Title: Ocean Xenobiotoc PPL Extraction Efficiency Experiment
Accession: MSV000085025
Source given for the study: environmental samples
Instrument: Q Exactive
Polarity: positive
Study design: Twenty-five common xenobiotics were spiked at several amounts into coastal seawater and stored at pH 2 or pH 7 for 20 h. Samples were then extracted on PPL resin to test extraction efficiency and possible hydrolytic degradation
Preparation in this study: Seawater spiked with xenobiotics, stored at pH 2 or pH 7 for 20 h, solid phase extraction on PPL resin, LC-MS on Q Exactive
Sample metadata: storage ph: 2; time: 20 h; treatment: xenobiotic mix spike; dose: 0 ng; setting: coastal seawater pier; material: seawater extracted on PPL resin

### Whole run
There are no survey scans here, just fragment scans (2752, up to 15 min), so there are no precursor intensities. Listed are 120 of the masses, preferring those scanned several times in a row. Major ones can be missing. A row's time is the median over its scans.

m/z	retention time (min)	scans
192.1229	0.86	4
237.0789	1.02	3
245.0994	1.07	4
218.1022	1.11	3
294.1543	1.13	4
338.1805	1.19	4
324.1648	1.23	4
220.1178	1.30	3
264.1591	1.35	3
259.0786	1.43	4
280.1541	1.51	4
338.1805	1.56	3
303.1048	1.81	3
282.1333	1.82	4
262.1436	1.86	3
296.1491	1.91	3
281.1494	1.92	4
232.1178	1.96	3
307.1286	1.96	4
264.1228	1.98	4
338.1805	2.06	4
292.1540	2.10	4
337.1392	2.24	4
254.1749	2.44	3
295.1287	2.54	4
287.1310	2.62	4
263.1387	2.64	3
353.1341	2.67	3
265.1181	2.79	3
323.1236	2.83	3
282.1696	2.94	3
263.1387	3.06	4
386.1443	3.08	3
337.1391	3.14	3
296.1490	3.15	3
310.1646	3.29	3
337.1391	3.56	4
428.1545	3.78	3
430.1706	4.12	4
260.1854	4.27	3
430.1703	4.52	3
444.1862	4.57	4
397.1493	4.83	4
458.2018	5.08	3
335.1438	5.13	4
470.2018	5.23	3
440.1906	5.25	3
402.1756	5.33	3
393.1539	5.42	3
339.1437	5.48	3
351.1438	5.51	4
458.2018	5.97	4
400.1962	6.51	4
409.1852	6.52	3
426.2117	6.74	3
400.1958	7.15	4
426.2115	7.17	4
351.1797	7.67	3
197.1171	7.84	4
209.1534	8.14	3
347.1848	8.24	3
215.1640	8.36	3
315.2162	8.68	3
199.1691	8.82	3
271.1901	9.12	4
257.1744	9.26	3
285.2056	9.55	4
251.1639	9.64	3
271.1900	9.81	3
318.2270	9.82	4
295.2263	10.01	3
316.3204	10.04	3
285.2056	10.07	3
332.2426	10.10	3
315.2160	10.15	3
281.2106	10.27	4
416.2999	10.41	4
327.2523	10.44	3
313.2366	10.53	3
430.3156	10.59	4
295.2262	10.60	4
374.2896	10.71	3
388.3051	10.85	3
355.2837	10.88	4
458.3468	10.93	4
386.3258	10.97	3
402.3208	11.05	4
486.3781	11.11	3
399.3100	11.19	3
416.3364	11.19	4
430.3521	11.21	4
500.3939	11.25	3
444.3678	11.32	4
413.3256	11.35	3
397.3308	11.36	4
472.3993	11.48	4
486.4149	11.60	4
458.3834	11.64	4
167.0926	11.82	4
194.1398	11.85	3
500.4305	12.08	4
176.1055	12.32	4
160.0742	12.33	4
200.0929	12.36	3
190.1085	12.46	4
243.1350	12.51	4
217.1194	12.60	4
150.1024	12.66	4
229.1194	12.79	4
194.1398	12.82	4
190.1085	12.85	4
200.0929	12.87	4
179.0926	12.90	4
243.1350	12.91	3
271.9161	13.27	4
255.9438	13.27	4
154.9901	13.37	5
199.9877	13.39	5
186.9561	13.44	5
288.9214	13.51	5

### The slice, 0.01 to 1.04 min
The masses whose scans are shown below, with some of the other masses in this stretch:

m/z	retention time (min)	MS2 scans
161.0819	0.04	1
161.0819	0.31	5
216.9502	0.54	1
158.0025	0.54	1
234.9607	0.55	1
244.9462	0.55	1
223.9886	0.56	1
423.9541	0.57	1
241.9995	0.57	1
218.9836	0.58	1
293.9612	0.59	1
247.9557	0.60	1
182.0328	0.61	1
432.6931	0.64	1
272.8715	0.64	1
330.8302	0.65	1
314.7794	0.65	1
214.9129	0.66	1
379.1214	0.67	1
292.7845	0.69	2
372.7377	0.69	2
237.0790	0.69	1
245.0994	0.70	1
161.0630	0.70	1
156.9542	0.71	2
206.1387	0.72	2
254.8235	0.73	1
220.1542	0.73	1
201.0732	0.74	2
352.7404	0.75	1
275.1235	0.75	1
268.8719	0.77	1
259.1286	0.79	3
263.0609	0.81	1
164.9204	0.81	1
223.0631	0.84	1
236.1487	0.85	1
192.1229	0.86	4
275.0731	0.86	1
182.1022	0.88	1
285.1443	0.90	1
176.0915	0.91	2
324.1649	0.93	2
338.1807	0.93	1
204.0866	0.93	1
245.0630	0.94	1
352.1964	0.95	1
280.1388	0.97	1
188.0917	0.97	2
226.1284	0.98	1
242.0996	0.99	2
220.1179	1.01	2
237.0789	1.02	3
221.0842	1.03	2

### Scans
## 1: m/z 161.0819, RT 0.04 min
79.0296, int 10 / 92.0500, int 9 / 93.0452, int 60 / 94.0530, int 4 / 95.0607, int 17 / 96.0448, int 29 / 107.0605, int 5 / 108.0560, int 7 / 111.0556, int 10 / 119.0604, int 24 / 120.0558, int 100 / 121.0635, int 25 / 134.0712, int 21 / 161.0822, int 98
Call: The ion is C8H9N4+. Confidence 1.00.
Peak formulas, by exact mass: 79.0296 C4H3N2+ loss of C4H6N2 | 92.0500 C6H6N+ loss of C2H3N3 | 93.0452 C5H5N2+ loss of C3H4N2 | 95.0607 C5H7N2+ loss of C3H2N2 | 107.0605 C6H7N2+ loss of C2H2N2 | 108.0560 C5H6N3+ loss of C3H3N | 119.0604 C7H7N2+ loss of CH2N2 | 120.0558 C6H6N3+ loss of C2H3N | 121.0635 C6H7N3+• | 134.0712 C7H8N3+ loss of HCN | 161.0822 C8H9N4+ (precursor)

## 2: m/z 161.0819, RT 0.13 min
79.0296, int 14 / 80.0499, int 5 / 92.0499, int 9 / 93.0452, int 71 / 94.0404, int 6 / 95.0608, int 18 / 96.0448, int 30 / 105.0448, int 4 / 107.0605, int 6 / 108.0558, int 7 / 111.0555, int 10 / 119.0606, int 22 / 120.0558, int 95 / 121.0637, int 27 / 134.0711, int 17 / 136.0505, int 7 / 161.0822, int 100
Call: The ion is C8H9N4+. Confidence 1.00.
Peak formulas, by exact mass: 79.0296 C4H3N2+ loss of C4H6N2 | 80.0499 C5H6N+ loss of C3H3N3 | 92.0499 C6H6N+ loss of C2H3N3 | 93.0452 C5H5N2+ loss of C3H4N2 | 94.0404 C4H4N3+ loss of C4H5N | 95.0608 C5H7N2+ loss of C3H2N2 | 105.0448 C6H5N2+ loss of C2H4N2 | 107.0605 C6H7N2+ loss of C2H2N2 | 108.0558 C5H6N3+ loss of C3H3N | 119.0606 C7H7N2+ loss of CH2N2 | 120.0558 C6H6N3+ loss of C2H3N | 121.0637 C6H7N3+• | 134.0711 C7H8N3+ loss of HCN | 161.0822 C8H9N4+ (precursor)

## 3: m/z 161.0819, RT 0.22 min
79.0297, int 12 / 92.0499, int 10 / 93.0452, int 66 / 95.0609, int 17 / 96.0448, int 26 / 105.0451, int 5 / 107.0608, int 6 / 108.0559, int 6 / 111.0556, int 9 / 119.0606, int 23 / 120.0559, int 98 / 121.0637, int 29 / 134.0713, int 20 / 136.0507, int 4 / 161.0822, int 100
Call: The ion is C8H9N4+. Confidence 1.00.
Peak formulas, by exact mass: 79.0297 C4H3N2+ loss of C4H6N2 | 92.0499 C6H6N+ loss of C2H3N3 | 93.0452 C5H5N2+ loss of C3H4N2 | 95.0609 C5H7N2+ loss of C3H2N2 | 105.0451 C6H5N2+ loss of C2H4N2 | 107.0608 C6H7N2+ loss of C2H2N2 | 108.0559 C5H6N3+ loss of C3H3N | 119.0606 C7H7N2+ loss of CH2N2 | 120.0559 C6H6N3+ loss of C2H3N | 121.0637 C6H7N3+• | 134.0713 C7H8N3+ loss of HCN | 161.0822 C8H9N4+ (precursor)

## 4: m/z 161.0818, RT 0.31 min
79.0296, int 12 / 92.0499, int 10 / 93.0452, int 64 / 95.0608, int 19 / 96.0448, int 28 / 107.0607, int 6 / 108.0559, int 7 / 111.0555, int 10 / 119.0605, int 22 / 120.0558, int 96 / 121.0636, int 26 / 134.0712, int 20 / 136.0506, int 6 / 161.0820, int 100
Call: The ion is C8H9N4+. Confidence 1.00.
Peak formulas, by exact mass: 79.0296 C4H3N2+ loss of C4H6N2 | 92.0499 C6H6N+ loss of C2H3N3 | 93.0452 C5H5N2+ loss of C3H4N2 | 95.0608 C5H7N2+ loss of C3H2N2 | 107.0607 C6H7N2+ loss of C2H2N2 | 108.0559 C5H6N3+ loss of C3H3N | 119.0605 C7H7N2+ loss of CH2N2 | 120.0558 C6H6N3+ loss of C2H3N | 121.0636 C6H7N3+• | 134.0712 C7H8N3+ loss of HCN | 161.0820 C8H9N4+ (precursor)

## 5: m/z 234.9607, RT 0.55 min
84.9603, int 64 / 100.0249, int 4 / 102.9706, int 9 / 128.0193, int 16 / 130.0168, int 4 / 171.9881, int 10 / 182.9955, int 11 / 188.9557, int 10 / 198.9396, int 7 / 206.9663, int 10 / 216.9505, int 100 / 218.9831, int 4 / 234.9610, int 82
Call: Likely inorganic or metal-containing ion. Confidence 0.80.

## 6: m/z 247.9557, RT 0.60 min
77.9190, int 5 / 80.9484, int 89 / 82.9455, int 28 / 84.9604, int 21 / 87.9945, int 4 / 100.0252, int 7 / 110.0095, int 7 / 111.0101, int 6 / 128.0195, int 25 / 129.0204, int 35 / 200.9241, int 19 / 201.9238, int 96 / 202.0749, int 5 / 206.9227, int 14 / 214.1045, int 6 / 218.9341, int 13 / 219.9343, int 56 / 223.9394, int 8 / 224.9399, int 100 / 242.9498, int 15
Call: Likely inorganic or metal-containing ion. Confidence 0.80.

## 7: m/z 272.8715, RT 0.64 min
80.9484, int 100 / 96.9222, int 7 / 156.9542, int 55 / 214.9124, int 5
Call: Likely inorganic or metal-containing ion. Confidence 0.80.

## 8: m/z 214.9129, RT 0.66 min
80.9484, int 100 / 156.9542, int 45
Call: Likely inorganic or metal-containing ion. Confidence 0.80.

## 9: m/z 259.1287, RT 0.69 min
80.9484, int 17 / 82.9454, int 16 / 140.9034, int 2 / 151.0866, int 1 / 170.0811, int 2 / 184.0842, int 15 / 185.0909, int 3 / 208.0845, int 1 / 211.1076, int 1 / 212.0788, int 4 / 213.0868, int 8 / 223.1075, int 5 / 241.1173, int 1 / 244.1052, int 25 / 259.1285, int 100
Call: Ion C11H19N2O5+, likely [M+H]+ of C11H18N2O5; structure open. Confidence 0.98.
Peak formulas, by exact mass: 151.0866 C8H11N2O+ | 170.0811 C8H12NO3+ loss of C3H7NO2 | 184.0842 C8H12N2O3+• | 211.1076 C10H15N2O3+ loss of CH4O2 | 212.0788 C9H12N2O4+• | 213.0868 C9H13N2O4+ loss of C2H6O | 223.1075 C11H15N2O3+ loss of 2 H2O | 244.1052 C10H16N2O5+• | 259.1285 C11H19N2O5+ (precursor)
Ranked candidates for C11H18N2O5 [M+H]+: aplysiapalythine C, CN=C1CC(O)(CO)CC(NCC(=O)O)=C1OC, p=17% | COC1=C(NC=C(O)CO)CC(O)(CO)CC1=N (in silico), p=5% | none of these, p=78%

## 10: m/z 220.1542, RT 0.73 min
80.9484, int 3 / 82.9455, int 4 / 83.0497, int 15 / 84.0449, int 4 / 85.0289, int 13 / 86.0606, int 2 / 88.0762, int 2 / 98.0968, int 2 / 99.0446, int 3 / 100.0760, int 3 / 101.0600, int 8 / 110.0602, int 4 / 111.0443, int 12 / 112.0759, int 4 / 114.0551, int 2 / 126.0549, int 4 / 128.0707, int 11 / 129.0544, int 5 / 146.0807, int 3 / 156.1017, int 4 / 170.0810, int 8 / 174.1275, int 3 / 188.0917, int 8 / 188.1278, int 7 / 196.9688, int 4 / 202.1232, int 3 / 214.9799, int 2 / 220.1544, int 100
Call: Ion C10H22NO4+, likely [M+H]+ of C10H21NO4; structure open. Confidence 0.76.
Peak formulas, by exact mass: 83.0497 C5H7O+ | 84.0449 C4H6NO+ | 85.0289 C4H5O2+ | 86.0606 C4H8NO+ | 88.0762 C4H10NO+ | 98.0968 C6H12N+ | 99.0446 C5H7O2+ | 100.0760 C5H10NO+ | 101.0600 C5H9O2+ | 110.0602 C6H8NO+ | 111.0443 C6H7O2+ | 112.0759 C6H10NO+ | 114.0551 C5H8NO2+ | 146.0807 C6H12NO3+ loss of C4H10O | 156.1017 C8H14NO2+ | 188.1278 C9H18NO3+ loss of CH4O | 220.1544 C10H22NO4+ (precursor)

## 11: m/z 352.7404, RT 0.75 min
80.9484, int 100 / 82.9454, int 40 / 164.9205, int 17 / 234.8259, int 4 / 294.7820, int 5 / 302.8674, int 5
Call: Likely inorganic or metal-containing ion. Confidence 0.80.

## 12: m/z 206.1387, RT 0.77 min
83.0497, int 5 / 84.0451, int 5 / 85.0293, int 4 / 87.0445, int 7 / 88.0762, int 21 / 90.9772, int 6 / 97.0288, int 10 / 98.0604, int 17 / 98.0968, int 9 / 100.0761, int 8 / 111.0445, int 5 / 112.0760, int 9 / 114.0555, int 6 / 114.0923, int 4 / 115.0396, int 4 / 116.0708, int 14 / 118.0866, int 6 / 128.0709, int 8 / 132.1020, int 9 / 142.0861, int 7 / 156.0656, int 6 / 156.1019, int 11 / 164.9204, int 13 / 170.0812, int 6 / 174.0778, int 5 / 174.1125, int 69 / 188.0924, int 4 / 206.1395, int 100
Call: The ion is C9H20NO4+. Confidence 1.00.
Peak formulas, by exact mass: 83.0497 C5H7O+ | 84.0451 C4H6NO+ | 85.0293 C4H5O2+ | 87.0445 C4H7O2+ | 88.0762 C4H10NO+ | 97.0288 C5H5O2+ | 98.0604 C5H8NO+ | 98.0968 C6H12N+ | 100.0761 C5H10NO+ | 111.0445 C6H7O2+ | 112.0760 C6H10NO+ | 114.0923 C6H12NO+ loss of C3H8O3 | 116.0708 C5H10NO2+ loss of C4H10O2 | 118.0866 C5H12NO2+ loss of C4H8O2 | 128.0709 C6H10NO2+ | 132.1020 C6H14NO2+ loss of C3H6O2 | 142.0861 C7H12NO2+ | 156.1019 C8H14NO2+ | 174.1125 C8H16NO3+ loss of CH4O | 206.1395 C9H20NO4+ (precursor)

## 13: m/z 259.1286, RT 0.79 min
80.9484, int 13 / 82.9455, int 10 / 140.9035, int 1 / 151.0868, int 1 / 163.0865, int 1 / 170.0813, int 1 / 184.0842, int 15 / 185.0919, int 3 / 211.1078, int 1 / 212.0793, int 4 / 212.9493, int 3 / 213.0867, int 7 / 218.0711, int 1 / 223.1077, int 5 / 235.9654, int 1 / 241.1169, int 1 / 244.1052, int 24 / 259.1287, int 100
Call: Ion C11H19N2O5+, likely [M+H]+ of C11H18N2O5; structure open. Confidence 0.96.
Peak formulas, by exact mass: 151.0868 C8H11N2O+ | 163.0865 C9H11N2O+ | 170.0813 C8H12NO3+ loss of C3H7NO2 | 184.0842 C8H12N2O3+• | 185.0919 C8H13N2O3+ loss of C3H6O2 | 211.1078 C10H15N2O3+ loss of CH4O2 | 212.0793 C9H12N2O4+• | 213.0867 C9H13N2O4+ loss of C2H6O | 223.1077 C11H15N2O3+ loss of 2 H2O | 244.1052 C10H16N2O5+• | 259.1287 C11H19N2O5+ (precursor)
Ranked candidates for C11H18N2O5 [M+H]+: aplysiapalythine C, CN=C1CC(O)(CO)CC(NCC(=O)O)=C1OC, p=29% | COC1=C(NC=C(O)CO)CC(O)(CO)CC1=N (in silico), p=6% | none of these, p=65%

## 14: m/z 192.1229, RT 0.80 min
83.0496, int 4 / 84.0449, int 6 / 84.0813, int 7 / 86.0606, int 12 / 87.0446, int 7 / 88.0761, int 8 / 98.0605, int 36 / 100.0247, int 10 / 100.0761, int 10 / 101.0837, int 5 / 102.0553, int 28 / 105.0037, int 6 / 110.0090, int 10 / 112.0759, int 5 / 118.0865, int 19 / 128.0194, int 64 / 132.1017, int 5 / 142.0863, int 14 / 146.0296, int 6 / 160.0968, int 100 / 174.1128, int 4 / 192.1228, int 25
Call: Ion C8H18NO4+, likely [M+H]+ of C8H17NO4; structure open. This scan alone may not settle the call. Confidence 0.87.
Peak formulas, by exact mass: 83.0496 C5H7O+ | 84.0449 C4H6NO+ | 84.0813 C5H10N+ | 86.0606 C4H8NO+ | 87.0446 C4H7O2+ | 88.0761 C4H10NO+ | 98.0605 C5H8NO+ | 100.0761 C5H10NO+ loss of C3H8O3 | 102.0553 C4H8NO2+ loss of C4H10O2 | 112.0759 C6H10NO+ | 118.0865 C5H12NO2+ loss of C3H6O2 | 132.1017 C6H14NO2+ loss of C2H4O2 | 142.0863 C7H12NO2+ | 160.0968 C7H14NO3+ loss of CH4O | 174.1128 C8H16NO3+ loss of H2O | 192.1228 C8H18NO4+ (precursor)

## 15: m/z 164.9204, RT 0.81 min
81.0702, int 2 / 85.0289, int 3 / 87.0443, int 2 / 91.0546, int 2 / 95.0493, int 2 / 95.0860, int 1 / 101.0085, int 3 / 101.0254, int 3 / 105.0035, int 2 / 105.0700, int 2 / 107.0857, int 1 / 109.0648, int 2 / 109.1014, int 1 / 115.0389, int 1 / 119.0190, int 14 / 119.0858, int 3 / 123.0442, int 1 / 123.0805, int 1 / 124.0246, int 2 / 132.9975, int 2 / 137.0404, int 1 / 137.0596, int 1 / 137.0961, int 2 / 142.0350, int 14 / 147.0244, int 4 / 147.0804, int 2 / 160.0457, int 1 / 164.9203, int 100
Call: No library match. Formula: undetermined.

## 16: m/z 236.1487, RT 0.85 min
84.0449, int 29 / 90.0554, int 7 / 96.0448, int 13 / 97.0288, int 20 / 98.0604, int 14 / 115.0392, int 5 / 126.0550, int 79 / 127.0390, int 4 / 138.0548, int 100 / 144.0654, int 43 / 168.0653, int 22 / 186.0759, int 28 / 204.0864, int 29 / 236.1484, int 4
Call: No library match. Formula: undetermined. Low-mass fragments fit 90.0554 C3H8NO2+.

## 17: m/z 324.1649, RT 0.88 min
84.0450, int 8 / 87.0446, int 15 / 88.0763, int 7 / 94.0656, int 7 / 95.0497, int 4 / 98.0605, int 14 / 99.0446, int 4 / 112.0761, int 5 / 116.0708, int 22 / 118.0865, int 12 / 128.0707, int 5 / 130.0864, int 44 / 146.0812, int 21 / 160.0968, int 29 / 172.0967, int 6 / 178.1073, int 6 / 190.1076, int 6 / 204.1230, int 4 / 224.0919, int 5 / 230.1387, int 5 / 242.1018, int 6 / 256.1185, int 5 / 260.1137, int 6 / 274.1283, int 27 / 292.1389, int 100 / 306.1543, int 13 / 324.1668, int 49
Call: Ion C13H26NO8+, likely [M+H]+ of C13H25NO8; structure open. Confidence 0.99. Class: Organooxygen compounds.
Peak formulas, by exact mass: 84.0450 C4H6NO+ | 87.0446 C4H7O2+ | 88.0763 C4H10NO+ | 94.0656 C6H8N+ | 95.0497 C6H7O+ | 98.0605 C5H8NO+ | 99.0446 C5H7O2+ | 112.0761 C6H10NO+ | 116.0708 C5H10NO2+ | 118.0865 C5H12NO2+ | 128.0707 C6H10NO2+ | 130.0864 C6H12NO2+ | 146.0812 C6H12NO3+ | 160.0968 C7H14NO3+ | 172.0967 C8H14NO3+ | 178.1073 C7H16NO4+ | 190.1076 C8H16NO4+ | 204.1230 C9H18NO4+ | 224.0919 C11H14NO4+ | 230.1387 C11H20NO4+ loss of C2H6O4 | 256.1185 C12H18NO5+ | 260.1137 C11H18NO6+ | 274.1283 C12H20NO6+ | 292.1389 C12H22NO7+ loss of CH4O | 324.1668 C13H26NO8+ (precursor)

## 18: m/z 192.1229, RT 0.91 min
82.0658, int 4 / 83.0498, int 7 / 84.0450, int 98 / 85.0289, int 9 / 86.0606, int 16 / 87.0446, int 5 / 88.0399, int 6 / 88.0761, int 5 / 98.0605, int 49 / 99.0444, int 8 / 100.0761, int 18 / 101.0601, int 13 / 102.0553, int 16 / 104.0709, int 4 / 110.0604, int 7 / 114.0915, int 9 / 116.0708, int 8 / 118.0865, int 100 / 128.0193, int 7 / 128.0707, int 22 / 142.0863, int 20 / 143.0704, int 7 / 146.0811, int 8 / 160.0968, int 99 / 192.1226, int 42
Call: The ion is C8H18NO4+. Confidence 1.00. Class: Organooxygen compounds.
Peak formulas, by exact mass: 82.0658 C5H8N+ | 83.0498 C5H7O+ | 84.0450 C4H6NO+ | 85.0289 C4H5O2+ | 86.0606 C4H8NO+ | 87.0446 C4H7O2+ | 88.0399 C3H6NO2+ | 88.0761 C4H10NO+ | 98.0605 C5H8NO+ | 99.0444 C5H7O2+ | 100.0761 C5H10NO+ loss of C3H8O3 | 101.0601 C5H9O2+ loss of C3H9NO2 | 102.0553 C4H8NO2+ loss of C4H10O2 | 104.0709 C4H10NO2+ loss of C4H8O2 | 110.0604 C6H8NO+ | 114.0915 C6H12NO+ loss of C2H6O3 | 116.0708 C5H10NO2+ loss of C3H8O2 | 118.0865 C5H12NO2+ loss of C3H6O2 | 128.0707 C6H10NO2+ | 142.0863 C7H12NO2+ | 143.0704 C7H11O3+ | 146.0811 C6H12NO3+ loss of C2H6O | 160.0968 C7H14NO3+ loss of CH4O | 192.1226 C8H18NO4+ (precursor)

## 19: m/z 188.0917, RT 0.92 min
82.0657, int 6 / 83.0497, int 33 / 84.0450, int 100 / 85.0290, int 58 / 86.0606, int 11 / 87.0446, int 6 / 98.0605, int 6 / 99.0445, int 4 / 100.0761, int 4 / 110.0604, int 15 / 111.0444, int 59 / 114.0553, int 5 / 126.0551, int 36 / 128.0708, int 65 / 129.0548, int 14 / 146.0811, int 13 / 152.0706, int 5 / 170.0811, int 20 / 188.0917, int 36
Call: The ion is C8H14NO4+. May be an in-source fragment. Confidence 1.00.
Peak formulas, by exact mass: 82.0657 C5H8N+ | 83.0497 C5H7O+ | 84.0450 C4H6NO+ | 85.0290 C4H5O2+ | 86.0606 C4H8NO+ | 87.0446 C4H7O2+ | 98.0605 C5H8NO+ loss of C3H6O3 | 99.0445 C5H7O2+ loss of C3H7NO2 | 100.0761 C5H10NO+ loss of C3H4O3 | 110.0604 C6H8NO+ loss of C2H6O3 | 111.0444 C6H7O2+ loss of C2H7NO2 | 114.0553 C5H8NO2+ loss of C3H6O2 | 126.0551 C6H8NO2+ loss of C2H6O2 | 128.0708 C6H10NO2+ loss of C2H4O2 | 129.0548 C6H9O3+ loss of C2H5NO | 146.0811 C6H12NO3+ loss of C2H2O | 152.0706 C8H10NO2+ loss of 2 H2O | 170.0811 C8H12NO3+ loss of H2O | 188.0917 C8H14NO4+ (precursor)

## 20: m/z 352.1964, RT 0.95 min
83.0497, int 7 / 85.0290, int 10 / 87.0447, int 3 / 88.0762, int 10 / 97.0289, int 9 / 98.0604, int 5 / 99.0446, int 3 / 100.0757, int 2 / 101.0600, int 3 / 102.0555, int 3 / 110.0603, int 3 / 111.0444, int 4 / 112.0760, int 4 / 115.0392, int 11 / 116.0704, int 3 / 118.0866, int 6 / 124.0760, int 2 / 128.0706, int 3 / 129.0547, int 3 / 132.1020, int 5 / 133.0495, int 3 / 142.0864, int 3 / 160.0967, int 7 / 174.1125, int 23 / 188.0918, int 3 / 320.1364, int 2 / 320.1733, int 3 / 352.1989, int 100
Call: The ion is C15H30NO8+. Confidence 0.98. Class: Organooxygen compounds. This scan alone may not settle the call.
Peak formulas, by exact mass: 83.0497 C5H7O+ | 85.0290 C4H5O2+ | 87.0447 C4H7O2+ | 88.0762 C4H10NO+ | 97.0289 C5H5O2+ | 98.0604 C5H8NO+ | 99.0446 C5H7O2+ | 100.0757 C5H10NO+ | 101.0600 C5H9O2+ | 102.0555 C4H8NO2+ | 110.0603 C6H8NO+ | 111.0444 C6H7O2+ | 112.0760 C6H10NO+ | 115.0392 C5H7O3+ | 116.0704 C5H10NO2+ | 118.0866 C5H12NO2+ | 124.0760 C7H10NO+ | 128.0706 C6H10NO2+ | 129.0547 C6H9O3+ | 132.1020 C6H14NO2+ | 133.0495 C5H9O4+ | 142.0864 C7H12NO2+ | 160.0967 C7H14NO3+ | 174.1125 C8H16NO3+ | 188.0918 C8H14NO4+ | 352.1989 C15H30NO8+ (precursor)

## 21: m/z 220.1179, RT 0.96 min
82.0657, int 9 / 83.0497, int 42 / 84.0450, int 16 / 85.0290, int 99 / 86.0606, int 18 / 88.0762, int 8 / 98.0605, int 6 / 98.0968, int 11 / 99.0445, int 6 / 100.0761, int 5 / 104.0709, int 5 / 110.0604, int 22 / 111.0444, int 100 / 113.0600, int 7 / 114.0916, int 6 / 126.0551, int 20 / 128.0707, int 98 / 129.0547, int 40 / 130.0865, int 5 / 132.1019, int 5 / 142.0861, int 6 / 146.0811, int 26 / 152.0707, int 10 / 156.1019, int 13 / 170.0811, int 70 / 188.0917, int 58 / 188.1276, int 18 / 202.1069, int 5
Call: Ion C9H18NO5+, likely [M+H]+ of C9H17NO5; structure open. Confidence 1.00.
Peak formulas, by exact mass: 82.0657 C5H8N+ | 83.0497 C5H7O+ | 84.0450 C4H6NO+ | 85.0290 C4H5O2+ | 86.0606 C4H8NO+ | 88.0762 C4H10NO+ | 98.0605 C5H8NO+ | 98.0968 C6H12N+ | 99.0445 C5H7O2+ | 100.0761 C5H10NO+ | 104.0709 C4H10NO2+ | 110.0604 C6H8NO+ | 111.0444 C6H7O2+ | 113.0600 C6H9O2+ | 114.0916 C6H12NO+ | 126.0551 C6H8NO2+ | 128.0707 C6H10NO2+ loss of C3H8O3 | 129.0547 C6H9O3+ loss of C3H9NO2 | 130.0865 C6H12NO2+ loss of C3H6O3 | 132.1019 C6H14NO2+ loss of C3H4O3 | 142.0861 C7H12NO2+ loss of C2H6O3 | 146.0811 C6H12NO3+ loss of C3H6O2 | 152.0707 C8H10NO2+ | 156.1019 C8H14NO2+ loss of CH2O2 + H2O | 170.0811 C8H12NO3+ | 188.0917 C8H14NO4+ loss of CH4O | 202.1069 C9H16NO4+ loss of H2O

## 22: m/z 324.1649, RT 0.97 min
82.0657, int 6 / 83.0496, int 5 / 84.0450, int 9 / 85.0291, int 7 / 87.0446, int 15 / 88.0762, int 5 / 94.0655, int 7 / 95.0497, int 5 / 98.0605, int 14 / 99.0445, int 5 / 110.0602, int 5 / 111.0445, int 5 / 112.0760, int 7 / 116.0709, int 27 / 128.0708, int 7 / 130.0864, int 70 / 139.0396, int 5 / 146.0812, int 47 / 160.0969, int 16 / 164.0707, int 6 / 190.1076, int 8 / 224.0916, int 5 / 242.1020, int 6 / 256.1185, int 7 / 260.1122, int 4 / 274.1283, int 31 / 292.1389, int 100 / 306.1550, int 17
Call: Ion C13H26NO8+, likely [M+H]+ of C13H25NO8; structure open. Confidence 0.97. Class: Organooxygen compounds.
Peak formulas, by exact mass: 82.0657 C5H8N+ | 83.0496 C5H7O+ | 84.0450 C4H6NO+ | 85.0291 C4H5O2+ | 87.0446 C4H7O2+ | 88.0762 C4H10NO+ | 94.0655 C6H8N+ | 95.0497 C6H7O+ | 98.0605 C5H8NO+ | 99.0445 C5H7O2+ | 110.0602 C6H8NO+ | 111.0445 C6H7O2+ | 112.0760 C6H10NO+ | 116.0709 C5H10NO2+ | 128.0708 C6H10NO2+ | 130.0864 C6H12NO2+ | 139.0396 C7H7O3+ | 146.0812 C6H12NO3+ | 160.0969 C7H14NO3+ | 164.0707 C9H10NO2+ | 190.1076 C8H16NO4+ | 224.0916 C11H14NO4+ | 242.1020 C11H16NO5+ | 256.1185 C12H18NO5+ | 274.1283 C12H20NO6+ | 292.1389 C12H22NO7+ loss of CH4O | 306.1550 C13H24NO7+ loss of H2O

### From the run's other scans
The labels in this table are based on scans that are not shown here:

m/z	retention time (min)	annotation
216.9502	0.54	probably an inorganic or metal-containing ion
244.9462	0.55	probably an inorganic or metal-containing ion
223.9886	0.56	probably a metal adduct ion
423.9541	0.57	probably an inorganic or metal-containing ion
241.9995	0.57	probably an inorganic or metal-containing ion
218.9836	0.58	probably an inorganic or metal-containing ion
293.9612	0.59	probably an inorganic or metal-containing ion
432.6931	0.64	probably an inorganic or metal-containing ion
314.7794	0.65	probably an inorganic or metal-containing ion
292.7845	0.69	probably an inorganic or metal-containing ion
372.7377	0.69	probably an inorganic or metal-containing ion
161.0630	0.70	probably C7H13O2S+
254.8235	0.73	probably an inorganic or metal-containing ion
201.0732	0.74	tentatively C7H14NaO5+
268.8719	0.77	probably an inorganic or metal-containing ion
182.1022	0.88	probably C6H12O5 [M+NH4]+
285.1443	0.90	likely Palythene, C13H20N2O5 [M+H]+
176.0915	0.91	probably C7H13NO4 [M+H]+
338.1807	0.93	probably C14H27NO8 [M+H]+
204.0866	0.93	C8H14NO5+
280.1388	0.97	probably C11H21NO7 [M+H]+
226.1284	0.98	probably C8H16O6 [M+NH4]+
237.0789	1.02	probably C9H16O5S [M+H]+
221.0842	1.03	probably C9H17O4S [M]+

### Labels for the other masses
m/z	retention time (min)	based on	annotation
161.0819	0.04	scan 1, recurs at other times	C8H9N4+ (perhaps background, or a peak's tail)
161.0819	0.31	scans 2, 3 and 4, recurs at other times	C8H9N4+ (perhaps background, or a peak's tail)
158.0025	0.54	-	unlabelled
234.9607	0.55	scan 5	probably an inorganic or metal-containing ion
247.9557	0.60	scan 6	probably an inorganic or metal-containing ion
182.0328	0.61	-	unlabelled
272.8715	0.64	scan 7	probably an inorganic or metal-containing ion
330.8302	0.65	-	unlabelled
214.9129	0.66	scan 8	probably an inorganic or metal-containing ion
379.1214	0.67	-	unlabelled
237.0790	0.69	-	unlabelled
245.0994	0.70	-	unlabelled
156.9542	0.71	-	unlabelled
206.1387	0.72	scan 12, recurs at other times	C9H20NO4+ (perhaps background, or a peak's tail)
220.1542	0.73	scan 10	probably C10H21NO4 [M+H]+
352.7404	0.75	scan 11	probably an inorganic or metal-containing ion
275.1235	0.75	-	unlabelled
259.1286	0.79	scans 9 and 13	probably C11H18N2O5 [M+H]+
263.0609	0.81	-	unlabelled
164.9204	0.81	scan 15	unlabelled
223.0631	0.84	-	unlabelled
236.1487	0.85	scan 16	unlabelled
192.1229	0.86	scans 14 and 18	probably C8H17NO4 [M+H]+
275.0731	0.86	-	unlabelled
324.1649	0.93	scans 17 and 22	probably C13H25NO8 [M+H]+
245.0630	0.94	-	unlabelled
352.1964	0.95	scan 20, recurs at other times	probably C15H30NO8+ (perhaps background, or a peak's tail)
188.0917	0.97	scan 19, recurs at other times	C8H14NO4+ (perhaps background, or a peak's tail)
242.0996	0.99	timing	probably [M+Na]+ of the molecule that gives 220.1179 (C9H17NO5)
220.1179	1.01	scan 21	probably C9H17NO5 [M+H]+

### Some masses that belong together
- At 1.01 min, 2 masses probably come from one molecule, C9H17NO5: 220.1179 [M+H]+ and 242.0996 [M+Na]+.